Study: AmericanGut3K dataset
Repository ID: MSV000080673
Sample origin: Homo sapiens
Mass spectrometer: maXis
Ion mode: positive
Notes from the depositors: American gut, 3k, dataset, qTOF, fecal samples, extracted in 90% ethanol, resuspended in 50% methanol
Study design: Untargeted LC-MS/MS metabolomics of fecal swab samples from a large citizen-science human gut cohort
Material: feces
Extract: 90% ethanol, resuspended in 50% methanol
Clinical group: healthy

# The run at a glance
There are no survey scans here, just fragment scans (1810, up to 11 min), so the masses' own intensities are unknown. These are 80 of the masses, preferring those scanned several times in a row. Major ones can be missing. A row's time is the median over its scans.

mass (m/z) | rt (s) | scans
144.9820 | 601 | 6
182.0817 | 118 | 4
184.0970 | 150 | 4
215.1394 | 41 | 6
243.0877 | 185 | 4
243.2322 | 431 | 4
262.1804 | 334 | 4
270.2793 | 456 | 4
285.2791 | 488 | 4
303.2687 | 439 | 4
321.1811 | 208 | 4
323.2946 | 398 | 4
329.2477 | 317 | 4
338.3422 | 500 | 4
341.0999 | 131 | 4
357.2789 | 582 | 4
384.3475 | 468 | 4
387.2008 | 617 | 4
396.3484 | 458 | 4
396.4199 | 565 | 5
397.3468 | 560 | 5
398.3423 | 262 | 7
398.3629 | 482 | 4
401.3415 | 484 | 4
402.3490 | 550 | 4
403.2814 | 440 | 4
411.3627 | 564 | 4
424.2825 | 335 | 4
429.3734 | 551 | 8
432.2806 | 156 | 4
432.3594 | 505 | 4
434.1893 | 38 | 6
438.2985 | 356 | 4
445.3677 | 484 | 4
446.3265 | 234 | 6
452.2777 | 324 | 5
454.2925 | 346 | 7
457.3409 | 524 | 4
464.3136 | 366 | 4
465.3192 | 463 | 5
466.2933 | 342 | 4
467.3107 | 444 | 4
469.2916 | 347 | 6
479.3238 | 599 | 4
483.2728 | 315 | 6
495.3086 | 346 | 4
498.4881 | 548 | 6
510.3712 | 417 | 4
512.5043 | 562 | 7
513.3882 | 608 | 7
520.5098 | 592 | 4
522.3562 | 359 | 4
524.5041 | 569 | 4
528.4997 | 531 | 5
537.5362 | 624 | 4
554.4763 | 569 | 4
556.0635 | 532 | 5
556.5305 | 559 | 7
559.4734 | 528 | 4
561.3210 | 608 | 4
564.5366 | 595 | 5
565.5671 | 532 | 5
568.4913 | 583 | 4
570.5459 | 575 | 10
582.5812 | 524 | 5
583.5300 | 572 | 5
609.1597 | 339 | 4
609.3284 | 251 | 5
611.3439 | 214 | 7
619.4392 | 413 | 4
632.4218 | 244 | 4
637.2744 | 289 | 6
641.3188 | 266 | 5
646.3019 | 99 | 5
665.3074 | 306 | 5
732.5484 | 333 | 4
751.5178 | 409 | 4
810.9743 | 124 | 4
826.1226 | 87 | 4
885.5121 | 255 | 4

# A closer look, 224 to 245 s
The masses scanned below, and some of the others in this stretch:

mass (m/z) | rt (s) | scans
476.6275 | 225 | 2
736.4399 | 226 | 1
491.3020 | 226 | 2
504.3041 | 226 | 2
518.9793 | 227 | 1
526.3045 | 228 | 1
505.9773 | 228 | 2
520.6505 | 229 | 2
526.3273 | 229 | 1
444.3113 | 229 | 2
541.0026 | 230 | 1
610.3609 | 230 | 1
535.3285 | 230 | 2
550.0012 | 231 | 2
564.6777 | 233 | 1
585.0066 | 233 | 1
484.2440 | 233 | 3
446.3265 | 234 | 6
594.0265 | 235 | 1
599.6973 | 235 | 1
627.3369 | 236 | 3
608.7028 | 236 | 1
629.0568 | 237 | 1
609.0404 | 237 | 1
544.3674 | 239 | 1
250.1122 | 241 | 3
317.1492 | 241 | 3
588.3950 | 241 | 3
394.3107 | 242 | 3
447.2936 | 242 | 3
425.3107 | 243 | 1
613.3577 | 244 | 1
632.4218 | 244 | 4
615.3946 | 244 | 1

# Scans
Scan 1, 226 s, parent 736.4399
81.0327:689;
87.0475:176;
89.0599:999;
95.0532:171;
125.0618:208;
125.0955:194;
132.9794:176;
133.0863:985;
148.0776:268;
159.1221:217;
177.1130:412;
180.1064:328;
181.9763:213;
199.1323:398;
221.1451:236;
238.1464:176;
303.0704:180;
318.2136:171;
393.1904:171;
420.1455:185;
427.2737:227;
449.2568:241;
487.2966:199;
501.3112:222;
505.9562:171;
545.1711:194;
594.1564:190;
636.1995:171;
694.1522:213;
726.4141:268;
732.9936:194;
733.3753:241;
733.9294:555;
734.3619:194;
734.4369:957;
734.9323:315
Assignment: Low-mass fragments fit 133.0863 C6H13O3+, 89.0599 C4H9O2+. Often a marker: 133.0863 (polyethylene glycol unit), 89.0599 (polyethylene glycol unit); isomers are possible.

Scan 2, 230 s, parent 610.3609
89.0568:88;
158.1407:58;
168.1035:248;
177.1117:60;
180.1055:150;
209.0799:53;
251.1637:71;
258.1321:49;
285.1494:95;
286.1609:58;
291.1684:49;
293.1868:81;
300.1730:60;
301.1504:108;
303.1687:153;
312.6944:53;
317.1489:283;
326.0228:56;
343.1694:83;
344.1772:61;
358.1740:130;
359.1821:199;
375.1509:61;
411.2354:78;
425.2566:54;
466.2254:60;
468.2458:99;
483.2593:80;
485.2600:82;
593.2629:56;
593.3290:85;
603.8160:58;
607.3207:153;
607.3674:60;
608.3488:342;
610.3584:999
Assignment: Tentative composition C33H48N5O6+.
Assigned peaks: 610.3584 = precursor; 593.3290 = C33H45N4O6+; 485.2600 = C25H35N5O5+•; 483.2593 = C26H35N4O5+; 468.2458 = C26H34N3O5+; 466.2254 = C30H30N2O3+•; 425.2566 = C26H35NO4+•; 411.2354 = C20H33N3O6+•; 375.1509 = C17H21N5O5+•; 359.1821 = C19H25N3O4+•; 358.1740 = C19H24N3O4+; 343.1694 = C24H23O2+; 317.1489 = C17H21N2O4+; 303.1687 = C17H23N2O3+; 301.1504 = C12H21N4O5+; 300.1730 = C22H22N+; 293.1868 = C16H25N2O3+; 285.1494 = C18H21O3+; 258.1321 = C12H20NO5+; 251.1637 = C15H23O3+; 209.0799 = C11H13O4+
Candidates for C33H44N4O6 [M+NH4]+, with the chance of each: Urobilinogen, CCC1=C(C)C(Cc2[nH]c(Cc3[nH]c(CC4NC(=O)C(C)=C4CC)c(C)c3CCC(=O)O)c(CCC(=O)O)c2C)NC1=O: 46%; something else: 54%

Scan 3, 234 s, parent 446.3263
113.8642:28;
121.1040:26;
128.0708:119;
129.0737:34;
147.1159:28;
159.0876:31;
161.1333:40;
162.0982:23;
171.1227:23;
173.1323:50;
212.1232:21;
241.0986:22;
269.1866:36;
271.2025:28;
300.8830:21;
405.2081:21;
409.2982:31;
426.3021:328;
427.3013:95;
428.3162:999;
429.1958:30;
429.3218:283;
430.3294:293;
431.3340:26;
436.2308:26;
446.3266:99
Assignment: Composition C27H44NO4+; not identified further.
Assigned peaks: 446.3266 = precursor; 428.3162 = C27H42NO3+; 173.1323 = C13H17+; 128.0708 = C6H10NO2+

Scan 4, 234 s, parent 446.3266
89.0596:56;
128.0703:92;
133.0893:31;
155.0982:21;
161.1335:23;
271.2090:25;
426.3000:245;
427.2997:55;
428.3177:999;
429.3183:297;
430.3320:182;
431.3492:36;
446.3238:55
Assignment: Composition C27H44NO4+; not identified further.
Assigned peaks: 446.3238 = precursor; 428.3177 = C27H42NO3+; 128.0703 = C6H10NO2+

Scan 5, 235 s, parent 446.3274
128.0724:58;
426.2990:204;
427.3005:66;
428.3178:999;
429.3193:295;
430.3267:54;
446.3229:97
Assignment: Composition C27H44NO4+; not identified further.
Assigned peaks: 446.3229 = precursor; 428.3178 = C27H42NO3+

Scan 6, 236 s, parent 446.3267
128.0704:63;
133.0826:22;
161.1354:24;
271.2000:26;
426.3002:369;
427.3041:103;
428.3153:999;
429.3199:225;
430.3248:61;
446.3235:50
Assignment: Composition C27H44NO4+; not identified further.
Assigned peaks: 446.3235 = precursor; 428.3153 = C27H42NO3+; 128.0704 = C6H10NO2+

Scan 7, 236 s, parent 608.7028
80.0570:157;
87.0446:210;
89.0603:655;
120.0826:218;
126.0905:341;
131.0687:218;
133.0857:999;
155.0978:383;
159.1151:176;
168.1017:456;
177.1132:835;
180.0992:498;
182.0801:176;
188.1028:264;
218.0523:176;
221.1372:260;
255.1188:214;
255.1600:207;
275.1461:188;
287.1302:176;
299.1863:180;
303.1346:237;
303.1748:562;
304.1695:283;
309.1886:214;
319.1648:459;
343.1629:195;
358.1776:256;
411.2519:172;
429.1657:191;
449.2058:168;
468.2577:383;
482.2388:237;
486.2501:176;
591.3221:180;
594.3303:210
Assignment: Low-mass fragments fit 89.0603 C4H9O2+, 87.0446 C4H7O2+. Often a marker: 89.0603 (polyethylene glycol unit); isomers are possible.

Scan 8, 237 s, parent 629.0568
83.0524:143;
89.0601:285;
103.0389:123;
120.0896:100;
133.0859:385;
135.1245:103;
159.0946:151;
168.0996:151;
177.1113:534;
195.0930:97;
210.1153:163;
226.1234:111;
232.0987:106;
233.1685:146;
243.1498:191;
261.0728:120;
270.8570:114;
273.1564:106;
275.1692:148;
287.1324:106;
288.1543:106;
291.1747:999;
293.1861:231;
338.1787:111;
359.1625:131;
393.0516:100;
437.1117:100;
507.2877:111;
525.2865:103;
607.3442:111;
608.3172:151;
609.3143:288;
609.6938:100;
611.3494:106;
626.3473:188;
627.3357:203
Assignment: Low-mass fragments fit 133.0859 C6H13O3+, 103.0389 C4H7O3+, 89.0601 C4H9O2+. Often a marker: 133.0859 (polyethylene glycol unit), 89.0601 (polyethylene glycol unit); isomers are possible.

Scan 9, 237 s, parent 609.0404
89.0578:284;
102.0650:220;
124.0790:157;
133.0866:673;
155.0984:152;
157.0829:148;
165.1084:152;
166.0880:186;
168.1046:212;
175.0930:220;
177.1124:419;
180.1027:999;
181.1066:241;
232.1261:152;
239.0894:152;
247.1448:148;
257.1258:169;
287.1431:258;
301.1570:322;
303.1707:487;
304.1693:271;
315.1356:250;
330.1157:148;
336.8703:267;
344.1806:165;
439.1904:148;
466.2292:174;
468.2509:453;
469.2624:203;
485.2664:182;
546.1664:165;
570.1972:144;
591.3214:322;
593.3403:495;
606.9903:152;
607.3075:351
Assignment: Low-mass fragments fit 133.0866 C6H13O3+, 102.0650 C3H8N3O+. Often a marker: 133.0866 (polyethylene glycol unit); isomers are possible.

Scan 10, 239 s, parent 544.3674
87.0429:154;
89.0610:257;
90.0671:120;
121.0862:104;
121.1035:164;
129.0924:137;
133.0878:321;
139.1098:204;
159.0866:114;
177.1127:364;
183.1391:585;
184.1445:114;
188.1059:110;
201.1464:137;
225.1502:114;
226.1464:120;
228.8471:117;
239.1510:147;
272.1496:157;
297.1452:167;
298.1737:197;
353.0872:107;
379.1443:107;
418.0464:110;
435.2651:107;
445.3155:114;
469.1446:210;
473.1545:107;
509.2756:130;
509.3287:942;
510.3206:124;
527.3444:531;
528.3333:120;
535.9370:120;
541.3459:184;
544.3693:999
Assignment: Mass differences fit H2O + NH3 to 509.3287. Low-mass fragments fit 121.0862 C5H13O3+, 87.0429 C4H7O2+.

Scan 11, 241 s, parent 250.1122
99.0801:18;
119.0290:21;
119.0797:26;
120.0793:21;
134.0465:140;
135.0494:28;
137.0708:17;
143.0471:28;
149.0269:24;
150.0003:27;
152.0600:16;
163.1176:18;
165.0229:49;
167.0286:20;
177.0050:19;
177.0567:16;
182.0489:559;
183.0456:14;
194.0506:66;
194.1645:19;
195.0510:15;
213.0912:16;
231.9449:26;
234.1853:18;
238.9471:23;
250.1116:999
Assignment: Ion C11H16N5S+, likely [M+H]+ of C11H15N5S; structure open. A better scan would help confirm this.
Assigned peaks: 250.1116 = precursor; 182.0489 = C6H8N5S+; 165.0229 = C6H5N4S+; 134.0465 = C5H4N5+
Candidates for C11H15N5S [M+H]+, with the chance of each: N-(3-methylbut-2-enyl)-2-methylsulfanyl-7H-purin-6-amine, CSc1nc(NCC=C(C)C)c2[nH]cnc2n1: 17%; something else: 83%

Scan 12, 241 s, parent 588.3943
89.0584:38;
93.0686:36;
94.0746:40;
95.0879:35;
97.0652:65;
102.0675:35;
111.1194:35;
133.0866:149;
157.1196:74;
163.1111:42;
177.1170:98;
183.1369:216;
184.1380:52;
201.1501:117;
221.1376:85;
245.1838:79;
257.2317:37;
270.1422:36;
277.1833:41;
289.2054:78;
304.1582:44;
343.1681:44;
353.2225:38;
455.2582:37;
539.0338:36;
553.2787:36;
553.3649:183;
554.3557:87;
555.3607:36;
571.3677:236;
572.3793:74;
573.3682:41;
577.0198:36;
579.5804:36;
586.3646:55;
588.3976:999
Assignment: Composition C27H58NO12+; not identified further. A better scan would help confirm this.

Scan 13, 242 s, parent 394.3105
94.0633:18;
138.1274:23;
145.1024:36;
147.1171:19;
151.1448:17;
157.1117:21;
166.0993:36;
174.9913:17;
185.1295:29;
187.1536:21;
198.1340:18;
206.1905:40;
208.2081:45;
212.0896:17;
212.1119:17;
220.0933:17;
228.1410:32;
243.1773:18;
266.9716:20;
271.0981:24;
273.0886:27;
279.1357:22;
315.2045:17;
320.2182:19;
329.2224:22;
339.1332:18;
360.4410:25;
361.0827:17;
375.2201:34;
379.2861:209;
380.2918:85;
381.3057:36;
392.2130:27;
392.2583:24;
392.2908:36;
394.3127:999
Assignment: Low-mass fragments fit 147.1171 C11H15+, 138.1274 C9H16N+. Tentative formulas, best first: C27H40NO+ 0.18.

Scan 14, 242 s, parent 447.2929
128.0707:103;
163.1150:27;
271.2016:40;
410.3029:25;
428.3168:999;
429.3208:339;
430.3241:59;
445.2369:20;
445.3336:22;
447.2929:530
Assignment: Tentative composition C21H44NaO8+. This ion alone may not settle the call. Much of the strong signal is not assigned to this ion.

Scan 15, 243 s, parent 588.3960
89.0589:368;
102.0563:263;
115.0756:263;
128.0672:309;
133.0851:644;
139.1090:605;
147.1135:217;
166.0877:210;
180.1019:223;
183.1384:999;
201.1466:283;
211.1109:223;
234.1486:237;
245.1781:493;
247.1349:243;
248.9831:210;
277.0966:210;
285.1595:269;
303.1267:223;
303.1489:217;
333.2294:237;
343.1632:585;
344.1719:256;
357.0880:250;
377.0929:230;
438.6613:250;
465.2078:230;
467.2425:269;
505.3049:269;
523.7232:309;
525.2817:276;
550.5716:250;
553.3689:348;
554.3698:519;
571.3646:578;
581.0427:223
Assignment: Composition C27H58NO12+; not identified further. A better scan would help confirm this.

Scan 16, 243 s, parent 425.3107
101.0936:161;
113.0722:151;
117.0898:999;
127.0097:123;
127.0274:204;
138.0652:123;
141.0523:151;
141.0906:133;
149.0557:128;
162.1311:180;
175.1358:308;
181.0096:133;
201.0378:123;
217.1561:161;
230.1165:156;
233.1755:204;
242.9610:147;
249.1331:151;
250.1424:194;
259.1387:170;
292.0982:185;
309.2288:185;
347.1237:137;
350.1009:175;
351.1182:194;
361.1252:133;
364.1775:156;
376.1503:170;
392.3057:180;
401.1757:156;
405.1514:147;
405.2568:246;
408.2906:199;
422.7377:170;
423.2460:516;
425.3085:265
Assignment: Tentatively PPG (7), CC(O)COC(C)COC(C)COC(C)COC(C)COC(C)COC(C)CO (C21H44O8, [M+H]+). Much of the strong signal is not assigned to this ion.

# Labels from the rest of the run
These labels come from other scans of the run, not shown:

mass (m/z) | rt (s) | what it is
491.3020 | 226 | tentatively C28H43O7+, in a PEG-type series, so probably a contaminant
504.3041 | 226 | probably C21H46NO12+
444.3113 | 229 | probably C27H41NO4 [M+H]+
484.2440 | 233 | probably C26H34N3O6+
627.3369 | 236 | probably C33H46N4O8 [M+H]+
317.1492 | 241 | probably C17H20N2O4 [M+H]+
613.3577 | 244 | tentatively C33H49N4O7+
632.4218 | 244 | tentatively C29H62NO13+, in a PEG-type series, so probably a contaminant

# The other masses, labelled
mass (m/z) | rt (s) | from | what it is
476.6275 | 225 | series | probably a PEG-type polymer or detergent, in a series with steps of C2H4O
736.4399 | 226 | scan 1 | not assigned
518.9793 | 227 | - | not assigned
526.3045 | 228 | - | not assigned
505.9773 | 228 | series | probably a PEG-type polymer or detergent, in a series with steps of C2H4O
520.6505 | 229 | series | probably a PEG-type polymer or detergent, in a series with steps of C2H4O
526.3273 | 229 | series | probably a PEG-type polymer or detergent, in a series with steps of C2H4O
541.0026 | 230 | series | probably a PEG-type polymer or detergent, in a series with steps of C2H4O
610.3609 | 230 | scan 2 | tentatively C33H48N5O6+
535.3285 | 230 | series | probably a PEG-type polymer or detergent, in a series with steps of C2H4O
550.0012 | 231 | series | probably a PEG-type polymer or detergent, in a series with steps of C2H4O
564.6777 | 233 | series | probably a PEG-type polymer or detergent, in a series with steps of C2H4O
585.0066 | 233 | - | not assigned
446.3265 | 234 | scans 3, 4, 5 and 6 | C27H44NO4+
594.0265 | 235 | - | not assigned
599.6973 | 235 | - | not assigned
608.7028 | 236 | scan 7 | not assigned
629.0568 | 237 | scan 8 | not assigned
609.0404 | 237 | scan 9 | not assigned
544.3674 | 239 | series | probably a PEG-type polymer or detergent, in a series with steps of C2H4O
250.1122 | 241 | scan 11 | probably C11H15N5S [M+H]+
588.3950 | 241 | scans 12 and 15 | probably C27H58NO12+, in a PEG-type series, so probably a contaminant
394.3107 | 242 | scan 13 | not assigned
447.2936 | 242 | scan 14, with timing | probably [M+Na]+ of the molecule that gives 425.3107 (tentatively PPG (7)), usually a lab contaminant
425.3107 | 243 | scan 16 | tentatively PPG (7), C21H44O8 [M+H]+ (the spectrum may be mixed), usually a lab contaminant
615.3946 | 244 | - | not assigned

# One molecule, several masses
- At 243 s, 2 masses probably come from one molecule, tentatively PPG (7) (C21H44O8), usually a lab contaminant: 425.3107 [M+H]+ and 447.2936 [M+Na]+.